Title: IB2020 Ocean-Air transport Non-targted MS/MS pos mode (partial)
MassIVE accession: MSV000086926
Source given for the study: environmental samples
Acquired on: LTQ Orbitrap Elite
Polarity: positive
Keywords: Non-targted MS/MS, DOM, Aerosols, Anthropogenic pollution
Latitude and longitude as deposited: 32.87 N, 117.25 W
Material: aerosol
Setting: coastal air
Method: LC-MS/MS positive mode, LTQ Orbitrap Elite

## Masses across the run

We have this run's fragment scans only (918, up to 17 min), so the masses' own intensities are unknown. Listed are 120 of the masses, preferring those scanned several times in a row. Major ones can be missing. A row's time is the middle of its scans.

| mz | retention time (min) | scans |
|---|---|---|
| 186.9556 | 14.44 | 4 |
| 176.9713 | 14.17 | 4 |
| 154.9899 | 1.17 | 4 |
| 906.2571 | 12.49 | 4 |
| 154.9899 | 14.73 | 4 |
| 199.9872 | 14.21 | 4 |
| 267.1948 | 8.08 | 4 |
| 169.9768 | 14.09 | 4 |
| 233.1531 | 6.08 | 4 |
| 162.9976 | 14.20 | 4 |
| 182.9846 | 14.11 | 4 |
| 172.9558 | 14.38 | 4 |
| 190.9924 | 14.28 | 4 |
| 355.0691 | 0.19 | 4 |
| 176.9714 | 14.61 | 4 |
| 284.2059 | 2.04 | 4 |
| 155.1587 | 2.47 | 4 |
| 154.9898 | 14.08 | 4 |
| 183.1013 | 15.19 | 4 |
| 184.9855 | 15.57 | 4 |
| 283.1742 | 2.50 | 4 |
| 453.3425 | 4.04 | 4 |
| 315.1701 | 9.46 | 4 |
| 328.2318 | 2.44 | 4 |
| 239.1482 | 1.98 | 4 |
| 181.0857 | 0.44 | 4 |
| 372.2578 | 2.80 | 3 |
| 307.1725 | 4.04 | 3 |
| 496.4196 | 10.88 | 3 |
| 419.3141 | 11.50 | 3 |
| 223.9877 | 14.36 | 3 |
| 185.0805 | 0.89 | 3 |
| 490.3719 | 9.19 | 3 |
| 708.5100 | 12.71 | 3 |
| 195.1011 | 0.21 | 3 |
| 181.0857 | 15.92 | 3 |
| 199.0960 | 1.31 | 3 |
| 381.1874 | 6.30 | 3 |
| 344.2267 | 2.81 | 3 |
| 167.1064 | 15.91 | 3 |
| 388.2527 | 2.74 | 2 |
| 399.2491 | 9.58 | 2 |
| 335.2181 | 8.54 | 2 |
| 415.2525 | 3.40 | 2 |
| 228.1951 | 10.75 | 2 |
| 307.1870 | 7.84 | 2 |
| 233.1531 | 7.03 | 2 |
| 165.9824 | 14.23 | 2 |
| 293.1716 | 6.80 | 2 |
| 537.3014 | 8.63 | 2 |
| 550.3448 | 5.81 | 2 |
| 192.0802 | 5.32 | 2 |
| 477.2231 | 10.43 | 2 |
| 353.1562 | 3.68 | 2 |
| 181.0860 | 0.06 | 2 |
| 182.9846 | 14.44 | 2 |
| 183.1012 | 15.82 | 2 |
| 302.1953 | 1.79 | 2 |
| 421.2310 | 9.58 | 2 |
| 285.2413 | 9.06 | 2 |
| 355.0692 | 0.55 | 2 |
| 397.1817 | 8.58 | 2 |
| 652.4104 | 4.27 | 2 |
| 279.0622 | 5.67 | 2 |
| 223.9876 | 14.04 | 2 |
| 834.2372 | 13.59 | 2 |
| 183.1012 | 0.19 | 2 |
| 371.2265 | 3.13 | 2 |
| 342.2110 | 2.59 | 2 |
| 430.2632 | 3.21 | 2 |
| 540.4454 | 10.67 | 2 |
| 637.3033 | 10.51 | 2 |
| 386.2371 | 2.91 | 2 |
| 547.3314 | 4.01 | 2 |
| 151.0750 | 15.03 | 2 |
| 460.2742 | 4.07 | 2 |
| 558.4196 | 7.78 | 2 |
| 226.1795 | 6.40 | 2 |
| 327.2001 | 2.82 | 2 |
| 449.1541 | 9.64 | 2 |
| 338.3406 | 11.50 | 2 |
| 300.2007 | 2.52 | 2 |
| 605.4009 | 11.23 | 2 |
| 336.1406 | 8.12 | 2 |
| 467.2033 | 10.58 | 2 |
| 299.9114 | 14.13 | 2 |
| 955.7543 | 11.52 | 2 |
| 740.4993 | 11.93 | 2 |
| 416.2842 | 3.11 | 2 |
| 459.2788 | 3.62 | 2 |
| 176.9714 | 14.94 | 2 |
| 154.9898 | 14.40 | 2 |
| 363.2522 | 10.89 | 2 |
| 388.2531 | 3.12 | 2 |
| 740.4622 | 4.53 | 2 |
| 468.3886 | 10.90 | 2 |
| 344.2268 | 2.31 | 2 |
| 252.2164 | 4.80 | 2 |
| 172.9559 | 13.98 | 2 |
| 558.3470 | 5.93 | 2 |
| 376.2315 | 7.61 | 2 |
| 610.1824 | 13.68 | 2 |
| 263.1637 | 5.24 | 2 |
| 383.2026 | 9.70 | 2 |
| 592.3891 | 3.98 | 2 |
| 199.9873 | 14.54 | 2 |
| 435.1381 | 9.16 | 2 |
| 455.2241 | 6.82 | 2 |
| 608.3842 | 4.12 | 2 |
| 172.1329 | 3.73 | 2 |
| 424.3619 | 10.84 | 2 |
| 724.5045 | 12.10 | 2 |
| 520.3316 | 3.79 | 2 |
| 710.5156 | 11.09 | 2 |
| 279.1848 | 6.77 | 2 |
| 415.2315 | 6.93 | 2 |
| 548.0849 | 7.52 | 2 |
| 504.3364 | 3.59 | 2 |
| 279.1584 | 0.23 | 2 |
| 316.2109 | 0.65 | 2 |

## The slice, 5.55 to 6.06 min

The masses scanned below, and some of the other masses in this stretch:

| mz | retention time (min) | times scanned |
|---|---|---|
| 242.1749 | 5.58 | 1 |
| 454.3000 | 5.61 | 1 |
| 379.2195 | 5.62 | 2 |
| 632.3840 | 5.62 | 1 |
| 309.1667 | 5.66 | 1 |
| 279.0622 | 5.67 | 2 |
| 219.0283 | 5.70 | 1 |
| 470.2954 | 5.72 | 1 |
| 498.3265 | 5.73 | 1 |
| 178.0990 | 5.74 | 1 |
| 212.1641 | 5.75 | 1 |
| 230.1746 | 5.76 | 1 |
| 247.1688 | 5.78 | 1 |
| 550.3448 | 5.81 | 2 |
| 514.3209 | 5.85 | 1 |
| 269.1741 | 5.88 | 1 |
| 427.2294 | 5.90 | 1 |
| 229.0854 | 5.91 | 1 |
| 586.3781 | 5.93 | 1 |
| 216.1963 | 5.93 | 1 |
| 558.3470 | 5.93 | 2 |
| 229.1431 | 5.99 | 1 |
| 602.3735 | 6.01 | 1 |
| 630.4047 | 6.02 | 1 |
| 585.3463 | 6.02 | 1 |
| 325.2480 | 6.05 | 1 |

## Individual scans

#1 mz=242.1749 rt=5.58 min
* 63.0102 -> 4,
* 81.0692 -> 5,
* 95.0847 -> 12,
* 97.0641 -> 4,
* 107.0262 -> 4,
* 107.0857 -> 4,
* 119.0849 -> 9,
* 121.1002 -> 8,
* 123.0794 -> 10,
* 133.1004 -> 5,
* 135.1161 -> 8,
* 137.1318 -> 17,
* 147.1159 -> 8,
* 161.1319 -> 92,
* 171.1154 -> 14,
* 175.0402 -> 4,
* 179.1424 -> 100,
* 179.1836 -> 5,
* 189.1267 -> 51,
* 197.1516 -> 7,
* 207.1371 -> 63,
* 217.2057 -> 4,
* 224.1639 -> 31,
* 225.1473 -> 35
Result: Ion formula C13H24NO3+; adduct and structure open. Confidence 0.99.
Fragment ions: 81.0692 = C6H9+; 95.0847 = C7H11+; 97.0641 = C6H9O+; 119.0849 = C9H11+; 121.1002 = C9H13+; 123.0794 = C8H11O+; 133.1004 = C10H13+; 135.1161 = C10H15+; 137.1318 = C10H17+; 147.1159 = C11H15+; 161.1319 = C12H17+; 171.1154 = C13H15+; 179.1424 = C12H19O+; 189.1267 = C13H17O+; 207.1371 = C13H19O2+; 224.1639 = C13H22NO2+; 225.1473 = C13H21O3+

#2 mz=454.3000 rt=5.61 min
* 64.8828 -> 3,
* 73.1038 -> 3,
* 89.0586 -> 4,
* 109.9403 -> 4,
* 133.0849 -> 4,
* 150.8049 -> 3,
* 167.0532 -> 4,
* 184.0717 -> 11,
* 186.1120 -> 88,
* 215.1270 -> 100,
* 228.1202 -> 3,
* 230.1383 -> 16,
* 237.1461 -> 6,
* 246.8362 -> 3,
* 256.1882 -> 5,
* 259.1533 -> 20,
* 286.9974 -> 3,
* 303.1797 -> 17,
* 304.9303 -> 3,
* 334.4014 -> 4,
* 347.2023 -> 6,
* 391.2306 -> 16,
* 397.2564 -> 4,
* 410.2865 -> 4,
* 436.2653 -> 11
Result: Best ion formula, uncertain: C21H44NO9+. This scan alone may not settle the call. Confidence 0.75.
Fragment ions: 89.0586 = C4H9O2+; 186.1120 = C9H16NO3+; 215.1270 = C11H19O4+; 230.1383 = C11H20NO4+; 391.2306 = C19H35O8+

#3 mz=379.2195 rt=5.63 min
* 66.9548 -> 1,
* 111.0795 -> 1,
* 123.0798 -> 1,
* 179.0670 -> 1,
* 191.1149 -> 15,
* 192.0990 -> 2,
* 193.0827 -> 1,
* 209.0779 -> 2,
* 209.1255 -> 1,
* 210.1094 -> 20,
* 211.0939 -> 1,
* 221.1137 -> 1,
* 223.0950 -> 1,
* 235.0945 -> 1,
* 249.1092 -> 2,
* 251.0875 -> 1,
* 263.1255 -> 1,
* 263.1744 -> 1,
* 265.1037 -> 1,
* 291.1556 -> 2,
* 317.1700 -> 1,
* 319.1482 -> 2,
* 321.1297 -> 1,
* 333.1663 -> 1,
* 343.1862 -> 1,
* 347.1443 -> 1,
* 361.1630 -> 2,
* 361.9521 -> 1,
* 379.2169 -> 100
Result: Likely formula C18H32N2O5 ([M+Na]+, ion C18H32N2NaO5+). Confidence 0.89.
Fragment ions: 123.0798 = C8H11O+; 179.0670 = C8H12NaO3+; 191.1149 = C9H16N2NaO+; 192.0990 = C9H15NNaO2+; 193.0827 = C9H14NaO3+; 209.0779 = C9H14NaO4+; 209.1255 = C9H18N2NaO2+; 210.1094 = C9H17NNaO3+; 211.0939 = C9H16NaO4+; 249.1092 = C12H18NaO4+; 291.1556 = C15H24NaO4+; 333.1663 = C17H26NaO5+; 379.2169 = precursor

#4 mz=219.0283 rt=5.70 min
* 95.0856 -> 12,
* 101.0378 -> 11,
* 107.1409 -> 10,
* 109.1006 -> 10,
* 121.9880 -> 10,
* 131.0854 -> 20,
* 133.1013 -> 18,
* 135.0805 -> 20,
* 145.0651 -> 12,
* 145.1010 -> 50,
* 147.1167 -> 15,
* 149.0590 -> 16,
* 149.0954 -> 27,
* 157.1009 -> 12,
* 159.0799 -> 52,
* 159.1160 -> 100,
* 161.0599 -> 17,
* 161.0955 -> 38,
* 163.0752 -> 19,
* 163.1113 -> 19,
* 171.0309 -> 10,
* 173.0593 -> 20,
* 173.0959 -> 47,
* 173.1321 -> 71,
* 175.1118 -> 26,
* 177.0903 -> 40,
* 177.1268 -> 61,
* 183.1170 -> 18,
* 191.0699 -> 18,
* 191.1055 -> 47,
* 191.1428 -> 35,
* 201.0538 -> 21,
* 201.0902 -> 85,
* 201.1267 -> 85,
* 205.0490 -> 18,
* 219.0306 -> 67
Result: Small ions: 101.0378 C8H5+.

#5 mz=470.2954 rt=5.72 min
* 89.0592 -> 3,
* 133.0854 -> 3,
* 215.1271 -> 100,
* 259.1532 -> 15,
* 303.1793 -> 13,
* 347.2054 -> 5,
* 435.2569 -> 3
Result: Likely formula C21H40O10 ([M+NH4]+, ion C21H44NO10+). Confidence 0.98.
Structure candidates for C21H40O10 [M+NH4]+, most likely first: O=C(O)CCCCCCCC(=O)OCCOCCOCCOCCOCCOCCO (in silico) 0.21; not listed 0.79
Fragment ions: 215.1271 = C11H19O4+

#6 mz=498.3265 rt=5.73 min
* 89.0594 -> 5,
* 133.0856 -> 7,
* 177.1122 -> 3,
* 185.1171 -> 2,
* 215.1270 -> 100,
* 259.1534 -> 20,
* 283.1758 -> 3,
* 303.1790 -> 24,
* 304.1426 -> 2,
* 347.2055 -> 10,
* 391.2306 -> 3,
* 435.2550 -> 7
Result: Likely formula C23H44O10 ([M+NH4]+, ion C23H48NO10+). Confidence 0.75.
Fragment ions: 89.0594 = C4H9O2+; 133.0856 = C6H13O3+; 215.1270 = C11H19O4+; 259.1534 = C13H23O5+

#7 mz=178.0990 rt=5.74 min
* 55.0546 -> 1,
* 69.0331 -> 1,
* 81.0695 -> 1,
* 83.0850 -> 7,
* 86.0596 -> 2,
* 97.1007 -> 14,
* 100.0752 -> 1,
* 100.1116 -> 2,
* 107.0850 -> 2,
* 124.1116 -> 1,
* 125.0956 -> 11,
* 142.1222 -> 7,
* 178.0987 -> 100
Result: Tentatively 8-chlorooctanamide, NC(=O)CCCCCCCCl (C8H16ClNO, [M+H]+). Confidence 0.64.
Structure candidates for C8H16ClNO [M+H]+, most likely first: 8-chlorooctanamide, NC(=O)CCCCCCCCl 0.64; not listed 0.36
Fragment ions: 55.0546 = C4H7+; 69.0331 = C4H5O+; 81.0695 = C6H9+; 83.0850 = C6H11+; 86.0596 = C4H8NO+; 97.1007 = C7H13+; 100.0752 = C5H10NO+; 100.1116 = C6H14N+; 124.1116 = C8H14N+; 142.1222 = C8H16NO+; 178.0987 = precursor

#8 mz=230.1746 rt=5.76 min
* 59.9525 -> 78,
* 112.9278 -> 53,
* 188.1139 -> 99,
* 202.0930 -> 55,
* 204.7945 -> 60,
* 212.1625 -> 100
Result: Best ion formula, uncertain: C12H24NO3+.

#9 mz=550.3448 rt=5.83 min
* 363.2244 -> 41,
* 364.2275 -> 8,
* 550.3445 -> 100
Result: Best ion formula, uncertain: C27H49N3NaO7+. Confidence 0.67.
Fragment ions: 363.2244 = C18H32N2NaO4+; 550.3445 = precursor

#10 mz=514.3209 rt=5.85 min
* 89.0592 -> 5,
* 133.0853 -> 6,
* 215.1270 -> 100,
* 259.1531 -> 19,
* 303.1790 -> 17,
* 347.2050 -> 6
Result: Likely formula C23H44O11 ([M+NH4]+, ion C23H48NO11+). Confidence 0.88.
Structure candidates for C23H44O11 [M+NH4]+, most likely first: O=C(O)CCCCCCCC(=O)OCCOCCOCCOCCOCCOCCOCCO (in silico) 0.15; O=C(CCCCCCCC(=O)OCCOCCOCCOCCO)OCCOCCOCCO (in silico) 0.07; not listed 0.78
Fragment ions: 89.0592 = C4H9O2+; 133.0853 = C6H13O3+; 215.1270 = C11H19O4+; 259.1531 = C13H23O5+

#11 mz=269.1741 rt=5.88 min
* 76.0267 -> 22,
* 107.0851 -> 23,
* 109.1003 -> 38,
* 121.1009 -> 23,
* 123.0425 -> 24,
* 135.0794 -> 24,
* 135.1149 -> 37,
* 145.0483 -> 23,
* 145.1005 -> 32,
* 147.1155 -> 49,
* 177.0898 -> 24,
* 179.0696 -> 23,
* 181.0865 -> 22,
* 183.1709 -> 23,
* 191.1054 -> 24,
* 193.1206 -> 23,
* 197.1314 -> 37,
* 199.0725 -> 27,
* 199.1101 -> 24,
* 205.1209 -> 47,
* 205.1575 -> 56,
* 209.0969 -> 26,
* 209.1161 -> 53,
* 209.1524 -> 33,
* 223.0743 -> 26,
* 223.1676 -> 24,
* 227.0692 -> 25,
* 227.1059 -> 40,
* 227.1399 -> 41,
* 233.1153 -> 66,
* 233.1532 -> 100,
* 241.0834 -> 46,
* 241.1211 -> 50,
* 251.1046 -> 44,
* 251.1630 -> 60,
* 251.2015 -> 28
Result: Ion formula C15H25O4+; adduct and structure open. Confidence 0.98.
Fragment ions: 107.0851 = C8H11+; 109.1003 = C8H13+; 121.1009 = C9H13+; 135.0794 = C9H11O+; 145.0483 = C6H9O4+; 145.1005 = C11H13+; 147.1155 = C11H15+; 191.1054 = C12H15O2+; 193.1206 = C12H17O2+; 197.1314 = C15H17+; 199.1101 = C14H15O+; 205.1209 = C13H17O2+; 205.1575 = C14H21O+; 209.1161 = C12H17O3+; 209.1524 = C13H21O2+; 223.1676 = C14H23O2+; 233.1532 = C15H21O2+; 251.1630 = C15H23O3+

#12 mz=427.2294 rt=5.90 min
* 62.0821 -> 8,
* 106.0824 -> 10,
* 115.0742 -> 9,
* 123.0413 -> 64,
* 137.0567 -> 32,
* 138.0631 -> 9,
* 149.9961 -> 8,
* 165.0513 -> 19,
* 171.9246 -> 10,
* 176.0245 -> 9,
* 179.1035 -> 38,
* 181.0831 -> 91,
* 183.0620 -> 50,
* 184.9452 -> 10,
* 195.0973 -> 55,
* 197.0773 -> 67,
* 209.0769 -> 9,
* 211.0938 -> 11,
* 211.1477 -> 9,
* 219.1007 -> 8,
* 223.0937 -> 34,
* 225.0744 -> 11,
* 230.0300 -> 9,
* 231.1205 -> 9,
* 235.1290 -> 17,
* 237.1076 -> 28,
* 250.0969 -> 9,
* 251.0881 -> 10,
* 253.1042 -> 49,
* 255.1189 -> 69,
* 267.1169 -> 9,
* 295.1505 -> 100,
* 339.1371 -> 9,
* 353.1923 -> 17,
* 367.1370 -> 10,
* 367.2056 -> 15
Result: Likely formula C20H36O8 ([M+Na]+, ion C20H36NaO8+). Confidence 0.93.
Fragment ions: 115.0742 = C6H11O2+; 123.0413 = C5H8NaO2+; 137.0567 = C6H10NaO2+; 165.0513 = C7H10NaO3+; 179.1035 = C9H16NaO2+; 181.0831 = C8H14NaO3+; 183.0620 = C7H12NaO4+; 197.0773 = C8H14NaO4+; 209.0769 = C9H14NaO4+; 211.0938 = C9H16NaO4+; 211.1477 = C16H19+; 219.1007 = C13H15O3+; 223.0937 = C10H16NaO4+; 225.0744 = C11H13O5+; 235.1290 = C12H20NaO3+; 251.0881 = C11H16NaO5+; 253.1042 = C11H18NaO5+; 255.1189 = C11H20NaO5+; 295.1505 = C14H24NaO5+; 353.1923 = C17H30NaO6+

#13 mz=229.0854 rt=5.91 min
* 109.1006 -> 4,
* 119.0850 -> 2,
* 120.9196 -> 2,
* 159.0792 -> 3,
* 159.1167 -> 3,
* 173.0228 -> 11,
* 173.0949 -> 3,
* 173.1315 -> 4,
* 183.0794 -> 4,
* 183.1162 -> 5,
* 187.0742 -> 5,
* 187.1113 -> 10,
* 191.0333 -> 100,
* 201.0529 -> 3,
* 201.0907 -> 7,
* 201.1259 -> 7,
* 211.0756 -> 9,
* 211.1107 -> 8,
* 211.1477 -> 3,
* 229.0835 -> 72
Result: Best ion formula, uncertain: C14H13O3+.

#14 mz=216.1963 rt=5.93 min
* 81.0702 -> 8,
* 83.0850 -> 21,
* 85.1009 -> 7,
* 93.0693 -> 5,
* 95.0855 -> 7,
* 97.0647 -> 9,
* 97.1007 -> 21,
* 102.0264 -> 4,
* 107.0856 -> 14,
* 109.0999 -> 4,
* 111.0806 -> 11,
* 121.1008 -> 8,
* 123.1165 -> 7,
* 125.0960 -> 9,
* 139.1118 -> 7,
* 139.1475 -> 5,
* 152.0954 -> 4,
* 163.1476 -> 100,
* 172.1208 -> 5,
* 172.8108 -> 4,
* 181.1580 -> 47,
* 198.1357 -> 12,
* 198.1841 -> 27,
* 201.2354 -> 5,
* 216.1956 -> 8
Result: Mass differences fit H2O + NH3 to 181.1580. Small ions: 97.1007 C7H13+, 85.1009 C6H13+, 83.0850 C6H11+.

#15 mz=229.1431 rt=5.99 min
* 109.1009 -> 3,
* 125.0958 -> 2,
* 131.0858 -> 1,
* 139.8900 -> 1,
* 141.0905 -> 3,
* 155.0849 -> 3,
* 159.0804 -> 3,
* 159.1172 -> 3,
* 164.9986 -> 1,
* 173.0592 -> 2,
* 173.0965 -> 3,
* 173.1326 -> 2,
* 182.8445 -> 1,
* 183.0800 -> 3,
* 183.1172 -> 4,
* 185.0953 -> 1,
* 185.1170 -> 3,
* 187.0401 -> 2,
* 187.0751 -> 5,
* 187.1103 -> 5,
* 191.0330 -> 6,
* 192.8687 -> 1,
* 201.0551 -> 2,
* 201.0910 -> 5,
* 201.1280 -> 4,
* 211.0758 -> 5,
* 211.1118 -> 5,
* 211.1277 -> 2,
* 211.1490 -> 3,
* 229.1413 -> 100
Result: Best ion formula, uncertain: C12H21O4+. This scan alone may not settle the call.

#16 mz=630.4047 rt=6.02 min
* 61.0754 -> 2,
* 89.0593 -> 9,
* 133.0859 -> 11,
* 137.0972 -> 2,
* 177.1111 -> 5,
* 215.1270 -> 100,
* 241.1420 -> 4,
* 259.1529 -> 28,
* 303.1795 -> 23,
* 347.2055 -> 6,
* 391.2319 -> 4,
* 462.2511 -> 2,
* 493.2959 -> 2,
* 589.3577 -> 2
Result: Likely formula C29H56O13 ([M+NH4]+, ion C29H60NO13+). Confidence 0.96.
Fragment ions: 89.0593 = C4H9O2+; 133.0859 = C6H13O3+; 177.1111 = C8H17O4+; 215.1270 = C11H19O4+; 259.1529 = C13H23O5+; 303.1795 = C15H27O6+

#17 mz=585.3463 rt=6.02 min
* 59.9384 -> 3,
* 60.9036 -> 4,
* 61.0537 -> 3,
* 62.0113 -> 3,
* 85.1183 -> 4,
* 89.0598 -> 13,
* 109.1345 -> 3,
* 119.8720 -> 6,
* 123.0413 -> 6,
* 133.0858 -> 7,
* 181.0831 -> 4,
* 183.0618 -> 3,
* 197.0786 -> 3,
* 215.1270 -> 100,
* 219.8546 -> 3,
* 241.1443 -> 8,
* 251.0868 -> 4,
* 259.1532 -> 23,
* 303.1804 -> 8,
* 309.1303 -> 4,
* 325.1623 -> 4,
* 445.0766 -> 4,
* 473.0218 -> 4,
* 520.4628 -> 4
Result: Ion formula C27H53O13+; adduct and structure open. This ion alone may not settle the call. Confidence 0.95.
Fragment ions: 89.0598 = C4H9O2+; 133.0858 = C6H13O3+; 215.1270 = C11H19O4+; 259.1532 = C13H23O5+

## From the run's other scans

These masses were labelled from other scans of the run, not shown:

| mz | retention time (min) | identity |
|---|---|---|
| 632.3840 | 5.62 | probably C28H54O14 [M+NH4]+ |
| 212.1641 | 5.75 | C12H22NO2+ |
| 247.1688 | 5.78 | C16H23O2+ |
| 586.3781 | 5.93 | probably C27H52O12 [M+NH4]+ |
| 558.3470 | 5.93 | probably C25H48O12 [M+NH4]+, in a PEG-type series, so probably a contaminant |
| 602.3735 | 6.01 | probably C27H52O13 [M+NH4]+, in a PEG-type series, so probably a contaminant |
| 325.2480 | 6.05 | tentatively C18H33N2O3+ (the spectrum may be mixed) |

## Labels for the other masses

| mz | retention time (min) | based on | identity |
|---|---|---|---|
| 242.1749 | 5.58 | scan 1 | C13H24NO3+ |
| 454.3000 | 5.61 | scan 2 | tentatively C21H44NO9+ |
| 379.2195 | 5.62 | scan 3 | probably C18H32N2O5 [M+Na]+ |
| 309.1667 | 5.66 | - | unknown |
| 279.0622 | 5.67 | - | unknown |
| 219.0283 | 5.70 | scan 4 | unknown |
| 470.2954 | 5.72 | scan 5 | probably C21H40O10 [M+NH4]+, in a PEG-type series, so probably a contaminant |
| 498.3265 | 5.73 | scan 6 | probably C23H44O10 [M+NH4]+ |
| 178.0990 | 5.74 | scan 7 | tentatively 8-chlorooctanamide, C8H16ClNO [M+H]+ |
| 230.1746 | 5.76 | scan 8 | tentatively C12H24NO3+ |
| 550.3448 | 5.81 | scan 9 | tentatively C27H49N3NaO7+ |
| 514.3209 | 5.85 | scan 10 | probably C23H44O11 [M+NH4]+, in a PEG-type series, so probably a contaminant |
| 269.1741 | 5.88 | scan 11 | C15H25O4+ |
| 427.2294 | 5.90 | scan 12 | probably C20H36O8 [M+Na]+ |
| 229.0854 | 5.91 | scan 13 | tentatively C14H13O3+ |
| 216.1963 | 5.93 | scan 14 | unknown |
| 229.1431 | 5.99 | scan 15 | tentatively C12H21O4+ |
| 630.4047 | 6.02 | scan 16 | probably C29H56O13 [M+NH4]+ |
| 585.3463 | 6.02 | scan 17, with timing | probably [M+H]+ of the molecule that gives 602.3735 (C27H52O13), in a PEG-type series, so probably a contaminant |

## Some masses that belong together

- At 6.01 min, 2 masses probably come from one molecule, C27H52O13, in a PEG-type series, so probably a contaminant: 602.3735 [M+NH4]+ and 585.3463 [M+H]+.